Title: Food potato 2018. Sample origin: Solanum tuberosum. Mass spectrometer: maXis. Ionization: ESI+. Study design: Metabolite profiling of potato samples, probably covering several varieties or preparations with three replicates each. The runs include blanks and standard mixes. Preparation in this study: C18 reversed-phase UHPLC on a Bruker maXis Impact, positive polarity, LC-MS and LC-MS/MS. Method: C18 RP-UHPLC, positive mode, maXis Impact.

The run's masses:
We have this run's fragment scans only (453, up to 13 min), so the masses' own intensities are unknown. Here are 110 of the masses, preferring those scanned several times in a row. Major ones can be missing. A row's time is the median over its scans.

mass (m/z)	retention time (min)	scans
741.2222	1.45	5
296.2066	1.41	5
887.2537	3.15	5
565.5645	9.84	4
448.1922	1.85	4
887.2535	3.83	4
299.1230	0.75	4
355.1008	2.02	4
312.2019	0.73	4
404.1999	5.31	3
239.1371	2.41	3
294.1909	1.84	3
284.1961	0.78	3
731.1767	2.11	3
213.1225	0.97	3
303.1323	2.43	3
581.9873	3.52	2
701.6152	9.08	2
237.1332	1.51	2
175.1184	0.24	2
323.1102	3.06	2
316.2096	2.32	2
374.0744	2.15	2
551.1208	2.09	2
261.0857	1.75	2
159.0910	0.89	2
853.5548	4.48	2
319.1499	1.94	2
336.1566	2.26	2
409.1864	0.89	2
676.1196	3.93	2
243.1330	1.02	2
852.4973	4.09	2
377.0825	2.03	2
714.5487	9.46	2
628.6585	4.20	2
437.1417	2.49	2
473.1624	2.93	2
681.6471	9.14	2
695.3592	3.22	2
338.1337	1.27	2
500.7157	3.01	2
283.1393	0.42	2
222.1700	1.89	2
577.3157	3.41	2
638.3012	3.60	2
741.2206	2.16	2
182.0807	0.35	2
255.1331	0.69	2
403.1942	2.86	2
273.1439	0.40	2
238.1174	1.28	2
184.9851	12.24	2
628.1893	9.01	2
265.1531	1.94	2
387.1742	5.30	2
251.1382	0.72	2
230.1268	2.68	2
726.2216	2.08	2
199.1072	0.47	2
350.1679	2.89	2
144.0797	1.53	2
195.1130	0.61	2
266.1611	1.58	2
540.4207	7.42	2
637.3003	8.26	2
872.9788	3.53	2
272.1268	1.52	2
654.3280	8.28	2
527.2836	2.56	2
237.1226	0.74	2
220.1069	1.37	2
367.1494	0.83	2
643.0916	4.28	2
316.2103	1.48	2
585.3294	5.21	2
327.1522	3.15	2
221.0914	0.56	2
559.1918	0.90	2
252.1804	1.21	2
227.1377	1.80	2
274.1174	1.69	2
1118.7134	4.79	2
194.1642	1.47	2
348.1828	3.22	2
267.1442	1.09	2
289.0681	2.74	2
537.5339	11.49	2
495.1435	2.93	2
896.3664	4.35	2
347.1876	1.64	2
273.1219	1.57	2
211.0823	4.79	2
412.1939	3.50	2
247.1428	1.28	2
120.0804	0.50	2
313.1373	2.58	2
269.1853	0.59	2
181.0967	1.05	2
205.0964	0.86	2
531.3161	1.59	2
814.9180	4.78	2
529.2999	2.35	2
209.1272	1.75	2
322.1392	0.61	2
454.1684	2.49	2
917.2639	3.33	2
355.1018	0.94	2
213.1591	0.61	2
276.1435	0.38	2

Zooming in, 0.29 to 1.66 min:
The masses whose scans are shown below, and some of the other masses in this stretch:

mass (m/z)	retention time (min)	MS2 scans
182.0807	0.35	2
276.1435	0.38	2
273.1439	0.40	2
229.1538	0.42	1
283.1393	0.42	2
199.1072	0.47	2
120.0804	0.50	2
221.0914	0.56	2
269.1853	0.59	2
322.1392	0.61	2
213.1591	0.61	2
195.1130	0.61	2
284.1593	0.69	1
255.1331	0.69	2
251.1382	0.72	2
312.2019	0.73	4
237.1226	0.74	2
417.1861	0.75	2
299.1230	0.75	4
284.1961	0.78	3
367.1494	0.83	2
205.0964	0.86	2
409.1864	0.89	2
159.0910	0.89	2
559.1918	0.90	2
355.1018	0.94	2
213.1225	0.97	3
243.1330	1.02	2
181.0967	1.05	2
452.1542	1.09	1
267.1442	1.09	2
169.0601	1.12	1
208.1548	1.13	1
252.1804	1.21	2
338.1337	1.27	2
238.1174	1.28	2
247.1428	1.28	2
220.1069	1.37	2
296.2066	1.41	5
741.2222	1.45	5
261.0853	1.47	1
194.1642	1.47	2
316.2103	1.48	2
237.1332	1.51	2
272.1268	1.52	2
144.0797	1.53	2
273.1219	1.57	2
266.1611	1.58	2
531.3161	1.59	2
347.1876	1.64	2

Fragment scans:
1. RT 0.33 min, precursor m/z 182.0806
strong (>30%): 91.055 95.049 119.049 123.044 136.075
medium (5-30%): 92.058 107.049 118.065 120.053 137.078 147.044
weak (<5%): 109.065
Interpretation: Neutral formula C9H11NO3 ([M+H]+); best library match Tyrosine, SMILES NC(Cc1ccc(O)cc1)C(=O)O. A positional isomer or stereoisomer could give the same spectrum. (Carboxylic acids and derivatives).
Annotated peaks:
147.044 C9H7O2+ (loss of H2O + NH3)
136.075 C8H10NO+ tyrosine immonium
123.044 C7H7O2+ (loss of C2H5NO)
119.049 C8H7O+ (loss of CH5NO2)
118.065 C8H8N+ (loss of CH2O2 + H2O)
109.065 C7H9O+ (piece *Cc1ccc(O)cc1)
107.049 C7H7O+ hydroxybenzyl
95.049 C6H7O+ (piece *c1ccc(O)cc1)
91.055 C7H7+ benzyl/tropylium

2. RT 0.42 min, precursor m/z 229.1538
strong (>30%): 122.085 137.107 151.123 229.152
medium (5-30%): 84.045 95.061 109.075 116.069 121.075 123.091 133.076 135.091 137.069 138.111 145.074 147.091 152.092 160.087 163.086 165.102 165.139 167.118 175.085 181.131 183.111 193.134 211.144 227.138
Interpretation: Ion C11H21N2O3+, likely [M+H]+ of C11H20N2O3; structure open.
Annotated peaks:
229.152 C11H21N2O3+ (precursor)
211.144 C11H19N2O2+ (loss of H2O)
193.134 C11H17N2O+ (loss of 2 H2O)
183.111 C9H15N2O2+ (loss of C2H6O)
181.131 C10H17N2O+ (loss of CH4O2)
167.118 C9H15N2O+ (loss of C2H6O2)
165.102 C9H13N2O+
163.086 C9H11N2O+
151.123 C9H15N2+ (loss of C2H6O3)
147.091 C9H11N2+
145.074 C9H9N2+
137.107 C8H13N2+ (loss of C3H8O3)
135.091 C8H11N2+
133.076 C8H9N2+
121.075 C7H9N2+
116.069 C5H10NO2+ (loss of C6H11NO)
109.075 C6H9N2+ (loss of C5H12O3)
95.061 C5H7N2+ (loss of C6H14O3)
84.045 C4H6NO+ (loss of C7H15NO2)

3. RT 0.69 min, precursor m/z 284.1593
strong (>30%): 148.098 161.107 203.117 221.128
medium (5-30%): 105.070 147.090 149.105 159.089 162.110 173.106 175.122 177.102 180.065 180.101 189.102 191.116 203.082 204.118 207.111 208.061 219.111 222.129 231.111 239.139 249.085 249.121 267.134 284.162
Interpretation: Ion formula C13H22N3O4+; adduct and structure open.
Annotated peaks:
284.162 C13H22N3O4+ (precursor)
267.134 C13H19N2O4+ (loss of NH3)
249.121 C13H17N2O3+ (loss of H2O + NH3)
239.139 C12H19N2O3+ (loss of CH3NO)
231.111 C13H15N2O2+ (loss of 2 H2O + NH3)
221.128 C12H17N2O2+ (loss of CH5NO2)
219.111 C12H15N2O2+
207.111 C11H15N2O2+ (loss of C2H7NO2)
203.117 C12H15N2O+
203.082 C11H11N2O2+
191.116 C11H15N2O+ (loss of C2H7NO3)
189.102 C11H13N2O+
180.101 C10H14NO2+ (loss of C3H8N2O2)
180.065 C9H10NO3+ (loss of C4H12N2O)
177.102 C10H13N2O+ (loss of C3H9NO3)
175.122 C11H15N2+ (loss of C2H7NO4)
173.106 C11H13N2+
161.107 C10H13N2+ (loss of C3H9NO4)
159.089 C10H11N2+
149.105 C9H13N2+ (loss of C4H9NO4)
147.090 C9H11N2+ (loss of C4H11NO4)
105.070 C8H9+ (loss of C5H13N3O4)

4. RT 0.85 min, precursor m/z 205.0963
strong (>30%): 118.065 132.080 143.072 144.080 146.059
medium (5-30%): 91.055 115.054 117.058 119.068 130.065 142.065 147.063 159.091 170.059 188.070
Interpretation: C11H12N2O2, seen as [M+H]+. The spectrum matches Tryptophan, c1ccc2[nH]cc(CC(N)C(=O)O)c2c1 (MSI level 2). Belongs to Organoheterocyclic compounds / Indoles and derivatives.
Annotated peaks:
188.070 C11H10NO2+ (loss of NH3)
170.059 C11H8NO+ (loss of H2O + NH3)
159.091 C10H11N2+ tryptophan immonium
146.059 C9H8NO+ (loss of C2H5NO)
144.080 C10H10N+ (loss of CH3NO2)
142.065 C10H8N+ (loss of CH5NO2)
132.080 C9H10N+ (piece *Cc1c[nH]c2ccccc12)
130.065 C9H8N+ indolylmethyl (quinolinium)
118.065 C8H8N+ (piece *c1c[nH]c2ccccc12)
115.054 C9H7+ (loss of C2H6N2O2)
91.055 C7H7+ (loss of C4H6N2O2)

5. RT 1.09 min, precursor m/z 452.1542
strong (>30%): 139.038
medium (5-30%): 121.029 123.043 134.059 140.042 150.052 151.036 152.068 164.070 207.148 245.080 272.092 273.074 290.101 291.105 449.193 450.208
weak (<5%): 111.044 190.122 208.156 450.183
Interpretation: Ion formula C21H26NO10+; adduct and structure open.
Annotated peaks:
290.101 C15H16NO5+ (loss of C6H10O5)
273.074 C15H13O5+ (loss of C6H13NO5)
272.092 C15H14NO4+ (loss of C6H12O6)
245.080 C14H13O4+
190.122 C12H16NO+
164.070 C9H10NO2+
152.068 C8H10NO2+
139.038 C7H7O3+
134.059 C8H8NO+
123.043 C7H7O2+
121.029 C7H5O2+
111.044 C6H7O2+

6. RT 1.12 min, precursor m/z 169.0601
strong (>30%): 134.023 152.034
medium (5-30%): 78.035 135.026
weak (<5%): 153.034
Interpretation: Ion formula C7H9N2O3+; adduct and structure open.
Annotated peaks:
152.034 C7H6NO3+ (loss of NH3)
134.023 C7H4NO2+ (loss of H2O + NH3)
78.035 C5H4N+ (loss of C2H5NO3)
Ranked candidates for C7H8N2O3 [M+H]+:
3-hydrazinyl-4-hydroxybenzoic acid, NNc1cc(C(=O)O)ccc1O (0.16)
5-hydrazinyl-2-hydroxybenzoic acid, NNc1ccc(O)c(C(=O)O)c1 (0.05)
NNc1c(O)cccc1C(=O)O (in silico) (0.04)
3-hydrazinyl-2-hydroxybenzoic acid, NNc1cccc(C(=O)O)c1O (0.04)
not listed (0.71)

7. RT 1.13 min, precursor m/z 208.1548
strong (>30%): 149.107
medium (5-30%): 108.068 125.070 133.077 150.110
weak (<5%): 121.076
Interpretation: Ion C10H18N5+, likely [M+H]+ of C10H17N5; structure open.
Annotated peaks:
149.107 C9H13N2+ (loss of CH5N3)
133.077 C8H9N2+ (loss of C2H9N3)
121.076 C7H9N2+ (loss of C3H9N3)

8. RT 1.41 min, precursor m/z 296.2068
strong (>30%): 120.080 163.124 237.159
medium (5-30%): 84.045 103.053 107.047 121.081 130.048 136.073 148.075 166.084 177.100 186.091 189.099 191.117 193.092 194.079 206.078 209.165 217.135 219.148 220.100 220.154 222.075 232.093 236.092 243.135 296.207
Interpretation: Low-mass fragments fit 120.080 C8H10N+, 84.045 C4H6NO+. Often a marker: 120.080 (phenylalanine immonium); isomers are possible.

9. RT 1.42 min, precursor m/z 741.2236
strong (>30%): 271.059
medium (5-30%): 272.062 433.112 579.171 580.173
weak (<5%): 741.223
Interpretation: Ion formula C33H41O19+; adduct and structure open.
Annotated peaks:
741.223 C33H41O19+ (precursor)
271.059 C15H11O5+
Ranked candidates:
Pelargonidin 3-robinobioside-5-glucoside, CC1OC(OCC2OC(Oc3cc4c(OC5OC(CO)C(O)C(O)C5O)cc(O)cc4[o+]c3-c3ccc(O)cc3)C(O)C(O)C2O)C(O)C(O)C1O as [M]+ (0.15)
CC1OC(OC2C(Oc3cc(O)c4c(=O)cc(-c5ccc(OC6OC(CO)C(O)C(O)C6O)cc5)oc4c3)OC(CO)C(O)C2O)C(O)C(O)C1O as [M+H]+ (0.06)
CC1OC(OCC2OC(Oc3cc4c(O)cc(OC5OC(CO)C(O)C(O)C5O)cc4[o+]c3-c3ccc(O)cc3)C(O)C(O)C2O)C(O)C(O)C1O as [M]+ (0.03)
not listed (0.76)

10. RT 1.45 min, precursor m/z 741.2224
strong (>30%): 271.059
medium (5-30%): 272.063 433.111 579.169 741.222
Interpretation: Ion formula C33H41O19+; adduct and structure open.
Annotated peaks:
741.222 C33H41O19+ (precursor)
579.169 C27H31O14+ (loss of C6H10O5)
433.111 C21H21O10+
271.059 C15H11O5+
Ranked candidates:
Pelargonidin 3-robinobioside-5-glucoside, CC1OC(OCC2OC(Oc3cc4c(OC5OC(CO)C(O)C(O)C5O)cc(O)cc4[o+]c3-c3ccc(O)cc3)C(O)C(O)C2O)C(O)C(O)C1O as [M]+ (0.15)
CC1OC(OC2C(Oc3cc(O)c4c(=O)cc(-c5ccc(OC6OC(CO)C(O)C(O)C6O)cc5)oc4c3)OC(CO)C(O)C2O)C(O)C(O)C1O as [M+H]+ (0.06)
CC1OC(OCC2OC(Oc3cc4c(O)cc(OC5OC(CO)C(O)C(O)C5O)cc4[o+]c3-c3ccc(O)cc3)C(O)C(O)C2O)C(O)C(O)C1O as [M]+ (0.03)
not listed (0.76)

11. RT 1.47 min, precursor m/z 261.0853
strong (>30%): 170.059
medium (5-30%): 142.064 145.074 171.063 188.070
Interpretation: [M+H]+ of C13H12N2O4; best candidate, uncertain: O=C(O)C1Cc2c([nH]c3ccccc23)C(C(=O)O)N1.
Annotated peaks:
188.070 C11H10NO2+ (loss of C2H3NO2)
170.059 C11H8NO+ (loss of C2H5NO3)
145.074 C9H9N2+ (loss of C4H4O4)
142.064 C10H8N+ (loss of C3H5NO4)
Ranked candidates for C13H12N2O4 [M+H]+:
O=C(O)C1Cc2c([nH]c3ccccc23)C(C(=O)O)N1 (0.59)
not listed (0.41)

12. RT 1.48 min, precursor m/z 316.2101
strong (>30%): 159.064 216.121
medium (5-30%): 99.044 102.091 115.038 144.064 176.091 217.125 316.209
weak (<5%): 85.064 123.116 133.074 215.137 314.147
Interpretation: [M+H]+ of C16H29NO5; best candidate, uncertain: COC(=O)CCC(=O)OCCN1C(C)(C)CC(O)CC1(C)C.
Annotated peaks:
316.209 C16H30NO5+ (precursor)
216.121 C10H18NO4+ (loss of C6H12O)
176.091 C7H14NO4+ (loss of C9H16O)
159.064 C7H11O4+ (loss of C9H19NO)
144.064 C6H10NO3+ (loss of C10H20O2)
123.116 C9H15+ (loss of C7H15NO5)
115.038 C5H7O3+
102.091 C5H12NO+
99.044 C5H7O2+
85.064 C5H9O+
Ranked candidates for C16H29NO5 [M+H]+:
COC(=O)CCC(=O)OCCN1C(C)(C)CC(O)CC1(C)C (0.64)
C=C(CC(=O)OC)OOCCN1C(C)(C)CC(O)CC1(C)C (0.06)
COC(=O)CCC(=O)OCCN1C(C)(C)CCC(O)C1(C)C (0.03)
not listed (0.27)

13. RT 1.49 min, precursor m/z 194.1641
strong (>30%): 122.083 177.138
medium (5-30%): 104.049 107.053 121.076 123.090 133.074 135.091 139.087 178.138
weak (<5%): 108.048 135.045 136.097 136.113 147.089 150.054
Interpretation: Ion C11H20N3+, likely [M+H]+ of C11H19N3; structure open.
Annotated peaks:
177.138 C11H17N2+ (loss of NH3)
135.091 C8H11N2+ (loss of C3H9N)
123.090 C7H11N2+ (loss of C4H9N)
121.076 C7H9N2+ (loss of C4H11N)
104.049 C7H6N+

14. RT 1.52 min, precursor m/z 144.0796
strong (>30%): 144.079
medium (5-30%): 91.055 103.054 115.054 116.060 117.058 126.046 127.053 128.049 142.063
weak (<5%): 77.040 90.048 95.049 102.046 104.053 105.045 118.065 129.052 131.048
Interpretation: Ion formula C10H10N+; adduct and structure open. Class: Indoles and derivatives.
Annotated peaks:
144.079 C10H10N+ (precursor)
128.049 C9H6N+ (loss of CH4)
127.053 C10H7+ (loss of NH3)
118.065 C8H8N+ (loss of C2H2)
115.054 C9H7+ (loss of CH3N)
103.054 C8H7+ (loss of C2H3N)
91.055 C7H7+ (loss of C3H3N)
77.040 C6H5+ (loss of C4H5N)

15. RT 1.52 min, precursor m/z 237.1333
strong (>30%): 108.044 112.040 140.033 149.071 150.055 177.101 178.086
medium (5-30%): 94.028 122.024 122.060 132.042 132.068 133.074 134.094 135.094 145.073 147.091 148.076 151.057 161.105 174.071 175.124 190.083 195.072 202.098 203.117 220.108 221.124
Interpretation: Best ion formula, uncertain: C11H17N4O2+. The call may need more than this one scan.
Annotated peaks:
220.108 C11H14N3O2+ (loss of NH3)
202.098 C11H12N3O+ (loss of H2O + NH3)
178.086 C10H12NO2+ (loss of CH5N3)
177.101 C10H13N2O+ (loss of CH4N2O)
161.105 C10H13N2+ (loss of CH4N2O2)
150.055 C8H8NO2+ (loss of C3H9N3)
149.071 C8H9N2O+ (loss of C3H8N2O)
148.076 C9H10NO+ (loss of C2H7N3O)
147.091 C9H11N2+ (loss of C2H6N2O2)
134.094 C9H12N+ (loss of C2H5N3O2)
133.074 C8H9N2+ (loss of C3H8N2O2)
122.060 C7H8NO+ (loss of C4H9N3O)
122.024 C6H4NO2+ (loss of C5H13N3)
112.040 C5H6NO2+ (loss of C6H11N3)
108.044 C6H6NO+ (loss of C5H11N3O)
94.028 C5H4NO+ (loss of C6H13N3O)

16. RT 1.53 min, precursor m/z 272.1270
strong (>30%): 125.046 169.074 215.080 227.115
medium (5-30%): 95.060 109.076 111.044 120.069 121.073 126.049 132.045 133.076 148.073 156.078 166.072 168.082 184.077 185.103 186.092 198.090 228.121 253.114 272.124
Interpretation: Ion formula C16H18NO3+; adduct and structure open. A better scan would help confirm this.
Annotated peaks:
272.124 C16H18NO3+ (precursor)
198.090 C13H12NO+ (loss of C3H6O2)
186.092 C12H12NO+ (loss of C4H6O2)
132.045 C8H6NO+ (loss of C8H12O2)
111.044 C6H7O2+ (loss of C10H11NO)

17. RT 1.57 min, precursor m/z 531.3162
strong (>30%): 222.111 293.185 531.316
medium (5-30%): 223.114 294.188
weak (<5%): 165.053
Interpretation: [M+H]+ of C28H42N4O6, probably Kukoamine A, O=C(CCc1ccc(O)c(O)c1)NCCCNCCCCNCCCNC(=O)CCc1ccc(O)c(O)c1. Class: Phenols.
Annotated peaks:
531.316 C28H43N4O6+ (precursor)
293.185 C16H25N2O3+ (piece *CCCCNCCCNC(=O)CCc1ccc(O)c(O)c1)
222.111 C12H16NO3+ (piece *CCCNC(=O)CCc1ccc(O)c(O)c1)
165.053 C9H9O3+ (piece *C(=O)CCc1ccc(O)c(O)c1)
Ranked candidates for C28H42N4O6 [M+H]+:
Kukoamine A, O=C(CCc1ccc(O)c(O)c1)NCCCNCCCCNCCCNC(=O)CCc1ccc(O)c(O)c1 (0.80)
Kukoamine B, NCCCN(CCCCNCCCNC(=O)CCc1ccc(O)c(O)c1)C(=O)CCc1ccc(O)c(O)c1 (0.14)
not listed (0.06)

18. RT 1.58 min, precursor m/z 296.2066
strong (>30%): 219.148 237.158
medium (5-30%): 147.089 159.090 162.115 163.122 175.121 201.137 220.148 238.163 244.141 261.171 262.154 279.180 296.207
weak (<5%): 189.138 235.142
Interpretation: Best ion formula, uncertain: C14H26N5O2+.
Annotated peaks:
296.207 C14H26N5O2+ (precursor)
279.180 C14H23N4O2+ (loss of NH3)
261.171 C14H21N4O+ (loss of H2O + NH3)
237.158 C13H21N2O2+ (loss of CH5N3)
235.142 C13H19N2O2+ (loss of CH7N3)
219.148 C13H19N2O+ (loss of CH7N3O)
201.137 C13H17N2+
189.138 C12H17N2+ (loss of C2H9N3O2)
175.121 C11H15N2+ (loss of C3H11N3O2)
163.122 C10H15N2+ (loss of C4H11N3O2)
159.090 C10H11N2+

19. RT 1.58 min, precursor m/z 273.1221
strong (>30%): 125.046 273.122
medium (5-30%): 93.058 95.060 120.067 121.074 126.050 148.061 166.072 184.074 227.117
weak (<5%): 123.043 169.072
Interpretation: Ion C15H17N2O3+, likely [M+H]+ of C15H16N2O3; structure open.
Annotated peaks:
273.122 C15H17N2O3+ (precursor)
227.117 C14H15N2O+ (loss of CH2O2)
123.043 C7H7O2+ (loss of C8H10N2O)
121.074 C7H9N2+ (loss of C8H8O3)
95.060 C5H7N2+ (loss of C10H10O3)

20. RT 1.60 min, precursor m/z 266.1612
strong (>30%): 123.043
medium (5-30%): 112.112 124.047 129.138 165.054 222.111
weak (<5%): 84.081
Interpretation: Low-mass fragments fit 129.138 C7H17N2+, 112.112 C7H14N+. Ranked ion formulas (unconfirmed): C12H20N5O2+, score 0.13.

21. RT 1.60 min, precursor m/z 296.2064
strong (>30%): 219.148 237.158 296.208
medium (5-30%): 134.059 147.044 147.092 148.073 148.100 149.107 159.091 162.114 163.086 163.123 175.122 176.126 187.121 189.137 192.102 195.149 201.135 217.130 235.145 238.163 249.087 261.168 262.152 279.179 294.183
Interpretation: Best ion formula, uncertain: C14H26N5O2+.
Annotated peaks:
296.208 C14H26N5O2+ (precursor)
279.179 C14H23N4O2+ (loss of NH3)
261.168 C14H21N4O+ (loss of H2O + NH3)
237.158 C13H21N2O2+ (loss of CH5N3)
235.145 C13H19N2O2+ (loss of CH7N3)
219.148 C13H19N2O+ (loss of CH7N3O)
201.135 C8H17N4O2+ (loss of C6H9N)
195.149 C11H19N2O+ (loss of C3H7N3O)
192.102 C11H14NO2+ (loss of C3H12N4)
189.137 C12H17N2+ (loss of C2H9N3O2)
187.121 C12H15N2+
175.122 C11H15N2+ (loss of C3H11N3O2)
163.123 C10H15N2+ (loss of C4H11N3O2)
163.086 C9H11N2O+ (loss of C5H15N3O)
159.091 C10H11N2+
149.107 C9H13N2+ (loss of C5H13N3O2)
147.092 C9H11N2+ (loss of C5H15N3O2)
147.044 C9H7O2+
134.059 C8H8NO+ (loss of C6H18N4O)

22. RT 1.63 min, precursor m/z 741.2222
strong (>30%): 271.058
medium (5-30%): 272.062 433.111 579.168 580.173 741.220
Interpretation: Ion formula C33H41O19+; adduct and structure open. Class: Flavonoids.
Annotated peaks:
741.220 C33H41O19+ (precursor)
579.168 C27H31O14+ (loss of C6H10O5)
433.111 C21H21O10+
271.058 C15H11O5+
Ranked candidates:
Pelargonidin 3-robinobioside-5-glucoside, CC1OC(OCC2OC(Oc3cc4c(OC5OC(CO)C(O)C(O)C5O)cc(O)cc4[o+]c3-c3ccc(O)cc3)C(O)C(O)C2O)C(O)C(O)C1O as [M]+ (0.15)
CC1OC(OC2C(Oc3cc(O)c4c(=O)cc(-c5ccc(OC6OC(CO)C(O)C(O)C6O)cc5)oc4c3)OC(CO)C(O)C2O)C(O)C(O)C1O as [M+H]+ (0.06)
CC1OC(OCC2OC(Oc3cc4c(O)cc(OC5OC(CO)C(O)C(O)C5O)cc4[o+]c3-c3ccc(O)cc3)C(O)C(O)C2O)C(O)C(O)C1O as [M]+ (0.03)
not listed (0.76)

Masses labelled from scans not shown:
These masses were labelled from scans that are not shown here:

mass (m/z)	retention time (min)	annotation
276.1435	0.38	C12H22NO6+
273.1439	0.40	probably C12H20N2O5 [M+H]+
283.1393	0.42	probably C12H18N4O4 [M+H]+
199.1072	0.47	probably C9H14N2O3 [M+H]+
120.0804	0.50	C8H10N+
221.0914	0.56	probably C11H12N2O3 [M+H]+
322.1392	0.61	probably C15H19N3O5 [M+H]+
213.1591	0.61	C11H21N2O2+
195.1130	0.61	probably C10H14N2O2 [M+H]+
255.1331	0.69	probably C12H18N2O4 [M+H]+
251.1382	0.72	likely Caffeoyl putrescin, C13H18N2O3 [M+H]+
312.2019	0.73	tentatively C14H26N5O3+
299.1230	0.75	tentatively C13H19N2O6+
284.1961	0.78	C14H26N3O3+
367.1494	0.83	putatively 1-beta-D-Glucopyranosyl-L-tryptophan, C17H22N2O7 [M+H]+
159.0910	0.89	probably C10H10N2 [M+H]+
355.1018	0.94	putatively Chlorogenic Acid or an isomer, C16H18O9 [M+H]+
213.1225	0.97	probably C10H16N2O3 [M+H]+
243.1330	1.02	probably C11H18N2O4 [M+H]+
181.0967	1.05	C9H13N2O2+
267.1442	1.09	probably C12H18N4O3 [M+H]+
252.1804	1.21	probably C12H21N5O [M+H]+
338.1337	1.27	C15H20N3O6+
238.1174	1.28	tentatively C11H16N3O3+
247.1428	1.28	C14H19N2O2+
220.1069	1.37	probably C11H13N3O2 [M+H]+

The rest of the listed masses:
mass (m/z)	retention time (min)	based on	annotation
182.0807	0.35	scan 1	putatively Tyrosine, C9H11NO3 [M+H]+
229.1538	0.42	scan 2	probably C11H20N2O3 [M+H]+
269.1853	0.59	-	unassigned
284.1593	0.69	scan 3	C13H22N3O4+
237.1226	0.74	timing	probably [M+H-H2O]+ of the molecule that gives 255.1331 (C12H18N2O4)
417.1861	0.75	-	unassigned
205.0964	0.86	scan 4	putatively Tryptophan, C11H12N2O2 [M+H]+
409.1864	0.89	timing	probably [2M+H]+ of the molecule that gives 205.0964 (putatively Tryptophan)
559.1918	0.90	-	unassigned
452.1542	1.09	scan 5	C21H26NO10+
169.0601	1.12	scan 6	C7H9N2O3+
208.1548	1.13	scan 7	probably C10H17N5 [M+H]+
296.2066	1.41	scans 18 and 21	tentatively C14H26N5O2+
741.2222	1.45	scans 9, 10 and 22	C33H41O19+
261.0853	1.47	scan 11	tentatively O=C(O)C1Cc2c([nH]c3ccccc23)C(C(=O)O)N1, C13H12N2O4 [M+H]+
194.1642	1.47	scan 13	probably C11H19N3 [M+H]+
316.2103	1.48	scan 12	tentatively COC(=O)CCC(=O)OCCN1C(C)(C)CC(O)CC1(C)C, C16H29NO5 [M+H]+, usually a lab contaminant
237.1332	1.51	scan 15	tentatively C11H17N4O2+
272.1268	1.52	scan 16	probably C16H18NO3+
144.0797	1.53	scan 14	C10H10N+
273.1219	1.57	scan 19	probably C15H16N2O3 [M+H]+
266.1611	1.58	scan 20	unassigned
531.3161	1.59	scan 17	likely Kukoamine A, C28H42N4O6 [M+H]+
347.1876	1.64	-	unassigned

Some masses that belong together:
- At 0.69 min, 2 masses probably come from one molecule, C12H18N2O4: 255.1331 [M+H]+ and 237.1226 [M+H-H2O]+.
- At 0.86 min, 2 masses probably come from one molecule, putatively Tryptophan (C11H12N2O2): 205.0964 [M+H]+ and 409.1864 [2M+H]+.